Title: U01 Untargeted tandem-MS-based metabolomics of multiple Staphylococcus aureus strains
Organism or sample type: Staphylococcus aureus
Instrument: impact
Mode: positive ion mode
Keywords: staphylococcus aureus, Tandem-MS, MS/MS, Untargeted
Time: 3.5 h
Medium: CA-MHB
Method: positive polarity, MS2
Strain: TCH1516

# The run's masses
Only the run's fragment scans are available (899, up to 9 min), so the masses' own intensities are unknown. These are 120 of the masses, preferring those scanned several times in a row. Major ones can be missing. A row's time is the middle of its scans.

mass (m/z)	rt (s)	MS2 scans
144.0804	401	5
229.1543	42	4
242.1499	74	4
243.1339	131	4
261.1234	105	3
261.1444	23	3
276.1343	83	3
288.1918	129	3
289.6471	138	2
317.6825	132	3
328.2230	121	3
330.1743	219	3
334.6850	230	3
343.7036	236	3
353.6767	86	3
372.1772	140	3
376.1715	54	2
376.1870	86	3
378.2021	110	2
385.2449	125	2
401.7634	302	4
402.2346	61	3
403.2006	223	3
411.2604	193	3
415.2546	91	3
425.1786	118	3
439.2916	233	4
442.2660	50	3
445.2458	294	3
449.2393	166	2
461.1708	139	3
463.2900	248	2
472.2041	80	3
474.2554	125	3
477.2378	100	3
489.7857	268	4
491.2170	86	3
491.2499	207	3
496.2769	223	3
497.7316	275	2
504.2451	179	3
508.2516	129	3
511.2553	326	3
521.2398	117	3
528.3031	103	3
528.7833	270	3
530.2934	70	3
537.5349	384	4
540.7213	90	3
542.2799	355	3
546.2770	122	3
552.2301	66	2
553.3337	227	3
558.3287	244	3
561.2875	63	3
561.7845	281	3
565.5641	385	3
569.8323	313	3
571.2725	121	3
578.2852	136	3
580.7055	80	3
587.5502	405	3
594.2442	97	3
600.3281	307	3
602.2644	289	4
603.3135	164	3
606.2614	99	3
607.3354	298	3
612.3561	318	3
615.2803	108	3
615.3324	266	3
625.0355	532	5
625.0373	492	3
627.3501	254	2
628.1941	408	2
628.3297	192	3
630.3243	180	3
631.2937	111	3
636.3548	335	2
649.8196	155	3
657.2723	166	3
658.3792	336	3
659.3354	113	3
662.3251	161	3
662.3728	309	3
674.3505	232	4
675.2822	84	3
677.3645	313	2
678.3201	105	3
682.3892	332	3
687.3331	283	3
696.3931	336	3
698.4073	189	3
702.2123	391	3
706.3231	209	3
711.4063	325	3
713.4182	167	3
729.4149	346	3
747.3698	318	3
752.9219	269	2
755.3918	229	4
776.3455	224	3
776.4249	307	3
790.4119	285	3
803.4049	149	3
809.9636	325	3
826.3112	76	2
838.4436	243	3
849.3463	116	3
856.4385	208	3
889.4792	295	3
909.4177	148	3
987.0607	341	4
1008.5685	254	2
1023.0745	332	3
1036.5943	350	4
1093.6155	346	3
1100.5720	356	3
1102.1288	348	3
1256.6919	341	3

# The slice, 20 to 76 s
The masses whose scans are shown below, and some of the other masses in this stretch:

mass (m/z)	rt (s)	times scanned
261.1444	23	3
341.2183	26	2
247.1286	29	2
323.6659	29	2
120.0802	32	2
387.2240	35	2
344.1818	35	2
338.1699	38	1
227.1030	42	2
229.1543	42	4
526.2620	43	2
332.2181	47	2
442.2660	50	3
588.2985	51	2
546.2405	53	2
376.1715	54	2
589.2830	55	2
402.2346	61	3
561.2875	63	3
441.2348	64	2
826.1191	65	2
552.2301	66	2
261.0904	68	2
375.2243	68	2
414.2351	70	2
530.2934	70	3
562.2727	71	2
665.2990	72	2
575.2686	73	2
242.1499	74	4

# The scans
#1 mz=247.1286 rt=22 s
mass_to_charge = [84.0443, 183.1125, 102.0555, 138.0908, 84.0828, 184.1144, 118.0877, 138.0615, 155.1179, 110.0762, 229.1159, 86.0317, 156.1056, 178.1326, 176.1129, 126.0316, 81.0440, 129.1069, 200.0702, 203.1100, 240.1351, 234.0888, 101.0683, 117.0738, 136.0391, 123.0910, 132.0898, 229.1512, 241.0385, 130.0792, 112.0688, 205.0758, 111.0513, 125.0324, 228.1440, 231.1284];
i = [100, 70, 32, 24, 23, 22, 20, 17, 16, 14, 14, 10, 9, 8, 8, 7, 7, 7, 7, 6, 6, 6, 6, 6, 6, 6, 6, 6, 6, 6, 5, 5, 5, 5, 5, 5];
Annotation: [M+H]+ of C10H18N2O5; a weak lead is H-glu-val-oh, CC(C)C(NC(=O)C(N)CCC(=O)O)C(=O)O or something close to it. Estimated probability 0.57.
Assigned peaks: 81.0440 = C4H5N2+ (C6H14O5 lost) | 84.0443 = C4H6NO+ (C6H13NO4 lost) | 102.0555 = C4H8NO2+ (C6H11NO3 lost) | 123.0910 = C7H11N2+ (C3H8O5 lost) | 136.0391 = C7H6NO2+ | 138.0908 = C8H12NO+ (C2H7NO4 lost) | 155.1179 = C8H15N2O+ (C2H4O4 lost) | 183.1125 = C9H15N2O2+ (CH2O2 + H2O lost) | 229.1159 = C10H17N2O4+ (H2O lost)

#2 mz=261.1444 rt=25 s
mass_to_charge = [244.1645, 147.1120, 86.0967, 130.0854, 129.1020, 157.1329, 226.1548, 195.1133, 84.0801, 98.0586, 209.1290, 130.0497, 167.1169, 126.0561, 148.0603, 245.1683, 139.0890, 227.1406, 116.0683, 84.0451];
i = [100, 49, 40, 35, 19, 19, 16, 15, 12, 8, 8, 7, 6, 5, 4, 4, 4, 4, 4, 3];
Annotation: C11H21N2O5+; most likely C11H20N2O5 as [M+H]+. No structure assigned. Estimated probability 0.98.
Assigned peaks: 84.0801 = C5H10N+ (C6H11NO5 lost) | 86.0967 = C5H12N+ (C6H9NO5 lost) | 98.0586 = C5H8NO+ (C6H13NO4 lost) | 129.1020 = C6H13N2O+ (C5H8O4 lost) | 130.0497 = C5H8NO3+ (C6H13NO2 lost) | 130.0854 = C6H12NO2+ (C5H9NO3 lost) | 147.1120 = C6H15N2O2+ (C5H6O3 lost) | 148.0603 = C5H10NO4+ (C6H11NO lost) | 157.1329 = C8H17N2O+ (C3H4O4 lost) | 167.1169 = C9H15N2O+ (C2H6O4 lost) | 195.1133 = C10H15N2O2+

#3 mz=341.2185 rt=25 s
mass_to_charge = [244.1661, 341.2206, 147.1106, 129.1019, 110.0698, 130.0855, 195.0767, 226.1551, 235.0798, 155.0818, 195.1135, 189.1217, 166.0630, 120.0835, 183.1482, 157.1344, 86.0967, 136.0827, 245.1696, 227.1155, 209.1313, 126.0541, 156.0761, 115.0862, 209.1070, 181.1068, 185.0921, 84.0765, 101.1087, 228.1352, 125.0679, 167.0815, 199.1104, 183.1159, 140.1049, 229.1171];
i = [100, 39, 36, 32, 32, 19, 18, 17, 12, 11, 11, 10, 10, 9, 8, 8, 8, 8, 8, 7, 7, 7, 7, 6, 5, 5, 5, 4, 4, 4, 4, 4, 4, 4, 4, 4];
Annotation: [M+H]+ of C16H28N4O4; probably prolylprolyllysine, NCCCCC(NC(=O)C1CCCN1C(=O)C1CCCN1)C(=O)O or a near isomer. Estimated probability 0.76. Likely class: Polypeptides.
Assigned peaks: 86.0967 = C5H12N+ | 110.0698 = C5H8N3+ | 115.0862 = C5H11N2O+ | 126.0541 = C6H8NO2+ | 129.1019 = C6H13N2O+ | 130.0855 = C6H12NO2+ | 155.0818 = C7H11N2O2+ (C9H18N2O2 lost) | 156.0761 = C6H10N3O2+ (C10H19NO2 lost) | 166.0630 = C12H8N+ | 181.1068 = C8H13N4O+ (C8H16O3 lost) | 183.1482 = C10H19N2O+ (C6H10N2O3 lost) | 185.0921 = C8H13N2O3+ (C8H16N2O lost) | 189.1217 = C8H17N2O3+ (C8H12N2O lost) | 195.0767 = C9H11N2O3+ (C7H18N2O lost) | 195.1135 = C10H15N2O2+ (C6H14N2O2 lost) | 209.1070 = C14H13N2+ | 227.1155 = C14H15N2O+ | 341.2206 = precursor
Chance of each structure for C16H28N4O4 [M+H]+: prolylprolyllysine, NCCCCC(NC(=O)C1CCCN1C(=O)C1CCCN1)C(=O)O 0.25 | not listed 0.75

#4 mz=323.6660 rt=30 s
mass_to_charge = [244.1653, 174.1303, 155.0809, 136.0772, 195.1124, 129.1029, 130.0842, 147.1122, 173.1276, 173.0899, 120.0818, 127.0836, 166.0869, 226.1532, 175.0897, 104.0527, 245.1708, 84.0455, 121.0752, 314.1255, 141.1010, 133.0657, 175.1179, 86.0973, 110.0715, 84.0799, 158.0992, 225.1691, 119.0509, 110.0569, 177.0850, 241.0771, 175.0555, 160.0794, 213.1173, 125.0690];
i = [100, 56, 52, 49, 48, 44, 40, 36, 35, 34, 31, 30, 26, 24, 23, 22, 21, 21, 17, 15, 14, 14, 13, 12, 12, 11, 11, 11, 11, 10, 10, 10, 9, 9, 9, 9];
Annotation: Low-mass fragments fit 86.0973 C5H12N+, 84.0799 C5H10N+. No confident formula. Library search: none.

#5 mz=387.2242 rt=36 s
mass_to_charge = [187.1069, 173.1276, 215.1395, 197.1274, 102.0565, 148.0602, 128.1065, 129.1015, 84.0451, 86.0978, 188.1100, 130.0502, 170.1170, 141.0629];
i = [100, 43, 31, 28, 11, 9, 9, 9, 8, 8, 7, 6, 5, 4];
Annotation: C17H31N4O6+; most likely C17H30N4O6 as [M+H]+. No structure assigned. A better scan would help confirm this. Estimated probability 0.92.
Assigned peaks: 84.0451 = C4H6NO+ | 128.1065 = C7H14NO+ | 129.1015 = C6H13N2O+ | 130.0502 = C5H8NO3+ | 148.0602 = C5H10NO4+ | 170.1170 = C9H16NO2+ | 173.1276 = C8H17N2O2+ | 187.1069 = C8H15N2O3+ | 197.1274 = C10H17N2O2+ (C7H14N2O4 lost) | 215.1395 = C10H19N2O3+ (C7H12N2O3 lost)
Chance of each structure for C17H30N4O6 [M+H]+: CCC(C)C(NC(=O)C(N)CO)C(=O)N1CCCC1C(=O)NC(C)C(=O)O (in silico) 0.07 | CC(C)CC(NC(=O)C(N)CO)C(=O)N1CCCC1C(=O)NC(C)C(=O)O (in silico) 0.07 | CC(NC(=O)C1CCCN1C(=O)C(NC(=O)C(N)C(C)O)C(C)C)C(=O)O (in silico) 0.03 | not listed 0.83

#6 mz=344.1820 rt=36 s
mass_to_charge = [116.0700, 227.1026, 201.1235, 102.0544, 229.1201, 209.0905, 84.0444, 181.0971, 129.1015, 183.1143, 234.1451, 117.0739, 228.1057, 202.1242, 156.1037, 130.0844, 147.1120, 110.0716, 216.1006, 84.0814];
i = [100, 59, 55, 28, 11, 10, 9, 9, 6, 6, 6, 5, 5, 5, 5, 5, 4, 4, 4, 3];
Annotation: [M+H]+ of C15H25N3O6; a weak lead is Glu-Val-Pro, CC(C)C(NC(=O)C(N)CCC(=O)O)C(=O)N1CCCC1C(=O)O or something close to it. Estimated probability 0.54.
Assigned peaks: 84.0444 = C4H6NO+ | 102.0544 = C4H8NO2+ | 116.0700 = C5H10NO2+ | 129.1015 = C6H13N2O+ | 130.0844 = C6H12NO2+ | 147.1120 = C6H15N2O2+ (C9H11NO4 lost) | 181.0971 = C9H13N2O2+ (C6H13NO4 lost) | 183.1143 = C14H15+ | 201.1235 = C9H17N2O3+ (C6H9NO3 lost) | 209.0905 = C10H13N2O3+ (C5H13NO3 lost) | 227.1026 = C10H15N2O4+ (C5H11NO2 lost)

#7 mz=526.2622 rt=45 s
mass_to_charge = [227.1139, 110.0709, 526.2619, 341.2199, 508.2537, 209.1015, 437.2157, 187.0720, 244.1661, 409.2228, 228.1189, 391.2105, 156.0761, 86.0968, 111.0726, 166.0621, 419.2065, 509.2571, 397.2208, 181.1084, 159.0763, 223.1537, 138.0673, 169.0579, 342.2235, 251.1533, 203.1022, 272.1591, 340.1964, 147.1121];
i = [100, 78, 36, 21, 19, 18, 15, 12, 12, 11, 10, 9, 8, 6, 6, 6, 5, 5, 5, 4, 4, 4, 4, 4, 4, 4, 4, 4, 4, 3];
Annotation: [M+H]+ of C22H35N7O8; a weak lead is CC(C)CC(NC(=O)CNC(=O)C(N)CCC(=O)O)C(=O)NC(Cc1cnc[nH]1)C(=O)NC(C)C(=O)O or something close to it. Estimated probability 0.52.
Assigned peaks: 86.0968 = C5H12N+ | 110.0709 = C5H8N3+ | 156.0761 = C6H10N3O2+ | 159.0763 = C6H11N2O3+ | 181.1084 = C8H13N4O+ | 227.1139 = C9H15N4O3+ | 526.2619 = precursor
Chance of each structure for C22H35N7O8 [M+H]+: CC(C)CC(NC(=O)CNC(=O)C(N)CCC(=O)O)C(=O)NC(Cc1cnc[nH]1)C(=O)NC(C)C(=O)O 0.24 | CCC(C)C(NC(=O)CNC(=O)C(N)CCC(=O)O)C(=O)NC(Cc1cnc[nH]1)C(=O)NC(C)C(=O)O (in silico) 0.03 | not listed 0.73

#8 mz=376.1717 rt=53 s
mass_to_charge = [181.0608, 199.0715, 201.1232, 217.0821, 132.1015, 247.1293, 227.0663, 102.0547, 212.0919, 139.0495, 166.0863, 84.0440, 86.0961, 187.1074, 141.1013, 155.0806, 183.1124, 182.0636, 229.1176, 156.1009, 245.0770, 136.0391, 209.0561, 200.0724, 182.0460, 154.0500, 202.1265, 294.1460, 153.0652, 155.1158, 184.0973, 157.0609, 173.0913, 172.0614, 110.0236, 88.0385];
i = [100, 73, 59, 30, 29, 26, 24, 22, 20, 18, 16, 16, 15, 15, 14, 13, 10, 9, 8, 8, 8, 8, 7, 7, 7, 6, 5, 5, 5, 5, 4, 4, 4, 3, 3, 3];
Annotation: [M+H]+ of C15H25N3O8; a weak lead is Glu-Asp-Leu, CC(C)CC(NC(=O)C(CC(=O)O)NC(=O)C(N)CCC(=O)O)C(=O)O or something close to it. Estimated probability 0.50.
Assigned peaks: 84.0440 = C4H6NO+ | 86.0961 = C5H12N+ | 102.0547 = C4H8NO2+ | 132.1015 = C6H14NO2+ | 136.0391 = C7H6NO2+ | 139.0495 = C6H7N2O2+ | 141.1013 = C7H13N2O+ | 153.0652 = C7H9N2O2+ | 154.0500 = C7H8NO3+ | 155.0806 = C7H11N2O2+ | 155.1158 = C8H15N2O+ | 156.1009 = C8H14NO2+ | 157.0609 = C6H9N2O3+ | 166.0863 = C9H12NO2+ | 173.0913 = C7H13N2O3+ | 181.0608 = C8H9N2O3+ (C7H17NO5 lost) | 183.1124 = C9H15N2O2+ (C6H11NO6 lost) | 184.0973 = C9H14NO3+ (C6H12N2O5 lost) | 187.1074 = C8H15N2O3+ (C7H11NO5 lost) | 199.0715 = C8H11N2O4+ (C7H15NO4 lost) | 201.1232 = C9H17N2O3+ (C6H9NO5 lost) | 212.0919 = C10H14NO4+ (C5H12N2O4 lost) | 217.0821 = C8H13N2O5+ (C7H13NO3 lost) | 227.0663 = C9H11N2O5+ (C6H15NO3 lost) | 229.1176 = C10H17N2O4+ (C5H9NO4 lost) | 245.0770 = C9H13N2O6+ (C6H13NO2 lost) | 247.1293 = C10H19N2O5+ (C5H7NO3 lost)
Chance of each structure for C15H25N3O8 [M+H]+: Glu-Asp-Leu, CC(C)CC(NC(=O)C(CC(=O)O)NC(=O)C(N)CCC(=O)O)C(=O)O 0.18 | Glu-Asp-Ile, CCC(C)C(NC(=O)C(CC(=O)O)NC(=O)C(N)CCC(=O)O)C(=O)O 0.08 | not listed 0.74

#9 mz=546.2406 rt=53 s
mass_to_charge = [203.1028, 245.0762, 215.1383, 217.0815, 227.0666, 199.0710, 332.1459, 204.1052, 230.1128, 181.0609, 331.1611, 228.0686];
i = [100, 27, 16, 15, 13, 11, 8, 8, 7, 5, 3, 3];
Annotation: C22H36N5O11+; most likely C22H35N5O11 as [M+H]+. No structure assigned. Estimated probability 0.90.
Assigned peaks: 181.0609 = C8H9N2O3+ | 199.0710 = C8H11N2O4+ | 203.1028 = C8H15N2O4+ | 215.1383 = C10H19N2O3+ | 217.0815 = C8H13N2O5+ | 227.0666 = C9H11N2O5+ | 230.1128 = C9H16N3O4+ | 245.0762 = C9H13N2O6+
Chance of each structure for C22H35N5O11 [M+H]+: CC(C)C(NC(=O)C(CCC(=O)O)NC(=O)C(N)CC(=O)O)C(=O)N1CCCC1C(=O)NC(CO)C(=O)O (in silico) 0.13 | CC(C)C(NC(=O)C(CC(=O)O)NC(=O)C(N)CCC(=O)O)C(=O)N1CCCC1C(=O)NC(CO)C(=O)O (in silico) 0.04 | not listed 0.83

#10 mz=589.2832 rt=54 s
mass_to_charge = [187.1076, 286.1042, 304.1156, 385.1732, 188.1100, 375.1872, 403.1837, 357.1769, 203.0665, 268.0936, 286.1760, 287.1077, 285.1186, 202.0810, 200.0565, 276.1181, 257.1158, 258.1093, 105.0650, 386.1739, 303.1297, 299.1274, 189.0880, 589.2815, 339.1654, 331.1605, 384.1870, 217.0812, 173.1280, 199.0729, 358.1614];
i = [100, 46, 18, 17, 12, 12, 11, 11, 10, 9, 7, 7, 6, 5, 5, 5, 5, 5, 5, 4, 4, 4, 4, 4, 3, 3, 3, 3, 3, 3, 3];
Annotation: Ion formula probably C24H41N6O11+. Estimated probability 0.55.
Assigned peaks: 105.0650 = C3H9N2O2+ | 187.1076 = C8H15N2O3+ | 200.0565 = C9H6N5O+ | 202.0810 = C7H12N3O4+ | 257.1158 = C16H17O3+ | 276.1181 = C10H18N3O6+ | 286.1760 = C13H24N3O4+ | 357.1769 = C15H25N4O6+ | 589.2815 = precursor

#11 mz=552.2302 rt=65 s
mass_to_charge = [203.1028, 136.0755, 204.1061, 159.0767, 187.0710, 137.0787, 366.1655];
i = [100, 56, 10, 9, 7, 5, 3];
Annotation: [M+H]+ of C24H33N5O10; a weak lead is CC(NC(=O)C(N)CC(=O)O)C(=O)NC(Cc1ccc(O)cc1)C(=O)N1CCCC1C(=O)NC(CO)C(=O)O or something close to it. Estimated probability 0.55.
Assigned peaks: 136.0755 = C8H10NO+ | 159.0767 = C6H11N2O3+ | 187.0710 = C7H11N2O4+ | 203.1028 = C8H15N2O4+

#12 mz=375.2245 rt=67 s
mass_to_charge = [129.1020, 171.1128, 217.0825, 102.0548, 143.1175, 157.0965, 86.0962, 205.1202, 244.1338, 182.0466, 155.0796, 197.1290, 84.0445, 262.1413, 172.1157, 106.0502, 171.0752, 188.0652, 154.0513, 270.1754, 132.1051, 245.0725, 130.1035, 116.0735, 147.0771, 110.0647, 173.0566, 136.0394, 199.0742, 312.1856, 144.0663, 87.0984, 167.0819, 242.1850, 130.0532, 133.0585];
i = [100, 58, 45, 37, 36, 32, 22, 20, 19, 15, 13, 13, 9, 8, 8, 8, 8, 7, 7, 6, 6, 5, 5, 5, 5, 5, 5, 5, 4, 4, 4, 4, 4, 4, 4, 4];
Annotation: C16H31N4O6+; most likely C16H30N4O6 as [M+H]+. No structure assigned. Estimated probability 0.79.
Assigned peaks: 84.0445 = C4H6NO+ | 86.0962 = C5H12N+ | 102.0548 = C4H8NO2+ | 106.0502 = C3H8NO3+ | 129.1020 = C6H13N2O+ | 136.0394 = C7H6NO2+ | 143.1175 = C7H15N2O+ | 147.0771 = C5H11N2O3+ | 155.0796 = C7H11N2O2+ | 157.0965 = C7H13N2O2+ | 171.0752 = C7H11N2O3+ | 171.1128 = C8H15N2O2+ | 188.0652 = C6H10N3O4+ (C10H21NO2 lost) | 197.1290 = C10H17N2O2+ (C6H14N2O4 lost) | 199.0742 = C13H11O2+ | 205.1202 = C13H17O2+ | 217.0825 = C8H13N2O5+ (C8H18N2O lost) | 244.1338 = C15H18NO2+ | 262.1413 = C15H20NO3+

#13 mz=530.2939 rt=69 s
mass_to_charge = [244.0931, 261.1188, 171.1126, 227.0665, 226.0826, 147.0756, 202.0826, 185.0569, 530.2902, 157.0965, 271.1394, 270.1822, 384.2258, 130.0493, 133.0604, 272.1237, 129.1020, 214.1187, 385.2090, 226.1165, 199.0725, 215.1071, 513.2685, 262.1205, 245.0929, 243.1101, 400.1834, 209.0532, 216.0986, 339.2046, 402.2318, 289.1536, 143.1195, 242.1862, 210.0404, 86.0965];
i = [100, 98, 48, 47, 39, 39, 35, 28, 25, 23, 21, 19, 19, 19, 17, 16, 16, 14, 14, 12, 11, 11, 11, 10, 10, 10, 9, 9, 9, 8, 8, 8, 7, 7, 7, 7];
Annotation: [M+H]+ of C22H39N7O8; a weak lead is CCC(C)C(N)C(=O)NCC(=O)NC(C(=O)NC(CC(N)=O)C(=O)NC(CCC(N)=O)C(=O)O)C(C)C or something close to it. Estimated probability 0.51. Likely class: Polypeptides.
Assigned peaks: 86.0965 = C5H12N+ | 129.1020 = C6H13N2O+ | 130.0493 = C5H8NO3+ | 133.0604 = C4H9N2O3+ | 147.0756 = C5H11N2O3+ | 157.0965 = C7H13N2O2+ | 171.1126 = C8H15N2O2+ | 185.0569 = C8H5N6+ | 199.0725 = C9H7N6+ | 226.1165 = C10H16N3O3+ | 242.1862 = C12H24N3O2+ | 261.1188 = C9H17N4O5+ | 289.1536 = C16H21N2O3+ | 513.2685 = C22H37N6O8+ (NH3 lost) | 530.2902 = precursor
Chance of each structure for C22H39N7O8 [M+H]+: CCC(C)C(N)C(=O)NCC(=O)NC(C(=O)NC(CC(N)=O)C(=O)NC(CCC(N)=O)C(=O)O)C(C)C 0.14 | CC(C)CC(N)C(=O)NCC(=O)NC(C(=O)NC(CC(N)=O)C(=O)NC(CCC(N)=O)C(=O)O)C(C)C (in silico) 0.03 | not listed 0.83

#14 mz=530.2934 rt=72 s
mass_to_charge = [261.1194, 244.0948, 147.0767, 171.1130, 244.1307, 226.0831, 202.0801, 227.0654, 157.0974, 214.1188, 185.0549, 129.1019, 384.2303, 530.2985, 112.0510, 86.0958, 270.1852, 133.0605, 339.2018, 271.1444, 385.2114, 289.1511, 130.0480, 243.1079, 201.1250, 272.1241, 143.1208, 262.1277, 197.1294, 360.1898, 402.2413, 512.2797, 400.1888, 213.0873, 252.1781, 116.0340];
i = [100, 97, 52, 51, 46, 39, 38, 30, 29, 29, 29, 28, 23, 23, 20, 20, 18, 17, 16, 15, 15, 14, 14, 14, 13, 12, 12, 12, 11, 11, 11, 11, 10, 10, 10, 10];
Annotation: C22H40N7O8+; most likely C22H39N7O8 as [M+H]+. No structure assigned. A better scan would help confirm this. Estimated probability 0.91.
Assigned peaks: 86.0958 = C5H12N+ | 112.0510 = C4H6N3O+ | 116.0340 = C4H6NO3+ | 129.1019 = C6H13N2O+ | 133.0605 = C4H9N2O3+ | 147.0767 = C5H11N2O3+ | 157.0974 = C7H13N2O2+ | 171.1130 = C8H15N2O2+ | 202.0801 = C7H12N3O4+ | 360.1898 = C19H26N3O4+ | 400.1888 = C15H26N7O6+ (C7H14O2 lost) | 512.2797 = C22H38N7O7+ (H2O lost)

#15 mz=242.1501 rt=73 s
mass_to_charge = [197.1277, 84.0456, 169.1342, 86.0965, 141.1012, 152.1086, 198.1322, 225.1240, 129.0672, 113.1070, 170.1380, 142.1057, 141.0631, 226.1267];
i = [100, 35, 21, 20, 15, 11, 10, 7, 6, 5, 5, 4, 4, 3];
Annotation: C11H20N3O3+; most likely C11H19N3O3 as [M+H]+. No structure assigned. A better scan would help confirm this. Estimated probability 0.73.
Assigned peaks: 86.0965 = C5H12N+ (C6H8N2O3 lost) | 113.1070 = C6H13N2+ (C5H7NO3 lost) | 141.1012 = C7H13N2O+ (C4H7NO2 lost) | 197.1277 = C10H17N2O2+ (CH3NO lost) | 225.1240 = C11H17N2O3+ (NH3 lost)
Chance of each structure for C11H19N3O3 [M+H]+: CC(C)CC1NC(=O)C(CCC(N)=O)NC1=O 0.30 | not listed 0.70

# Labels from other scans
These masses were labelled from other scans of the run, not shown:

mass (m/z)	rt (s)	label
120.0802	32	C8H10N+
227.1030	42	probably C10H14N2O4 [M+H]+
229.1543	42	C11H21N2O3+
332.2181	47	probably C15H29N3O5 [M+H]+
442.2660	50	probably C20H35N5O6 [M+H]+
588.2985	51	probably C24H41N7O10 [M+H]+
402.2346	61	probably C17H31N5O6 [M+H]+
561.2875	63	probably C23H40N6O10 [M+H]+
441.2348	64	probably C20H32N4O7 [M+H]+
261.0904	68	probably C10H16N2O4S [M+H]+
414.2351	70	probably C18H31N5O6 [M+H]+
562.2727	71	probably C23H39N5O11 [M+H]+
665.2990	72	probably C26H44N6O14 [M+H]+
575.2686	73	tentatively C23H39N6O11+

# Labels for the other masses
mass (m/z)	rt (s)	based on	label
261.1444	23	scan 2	probably C11H20N2O5 [M+H]+
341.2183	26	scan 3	likely prolylprolyllysine or an isomer, C16H28N4O4 [M+H]+
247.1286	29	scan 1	tentatively H-glu-val-oh or an isomer, C10H18N2O5 [M+H]+
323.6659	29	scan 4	unknown
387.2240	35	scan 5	probably C17H30N4O6 [M+H]+
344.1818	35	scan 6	tentatively Glu-Val-Pro or an isomer, C15H25N3O6 [M+H]+
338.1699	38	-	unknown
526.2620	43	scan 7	tentatively CC(C)CC(NC(=O)CNC(=O)C(N)CCC(=O)O)C(=O)NC(Cc1cnc[nH]1)C(=O)NC(C)C(=O)O or an isomer, C22H35N7O8 [M+H]+
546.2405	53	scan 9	probably C22H35N5O11 [M+H]+
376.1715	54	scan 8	tentatively Glu-Asp-Leu or an isomer, C15H25N3O8 [M+H]+
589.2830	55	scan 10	tentatively C24H41N6O11+
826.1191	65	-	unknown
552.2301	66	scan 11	tentatively CC(NC(=O)C(N)CC(=O)O)C(=O)NC(Cc1ccc(O)cc1)C(=O)N1CCCC1C(=O)NC(CO)C(=O)O or an isomer, C24H33N5O10 [M+H]+
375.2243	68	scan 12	probably C16H30N4O6 [M+H]+
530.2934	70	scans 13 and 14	tentatively CCC(C)C(N)C(=O)NCC(=O)NC(C(=O)NC(CC(N)=O)C(=O)NC(CCC(N)=O)C(=O)O)C(C)C or an isomer, C22H39N7O8 [M+H]+
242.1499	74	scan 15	probably C11H19N3O3 [M+H]+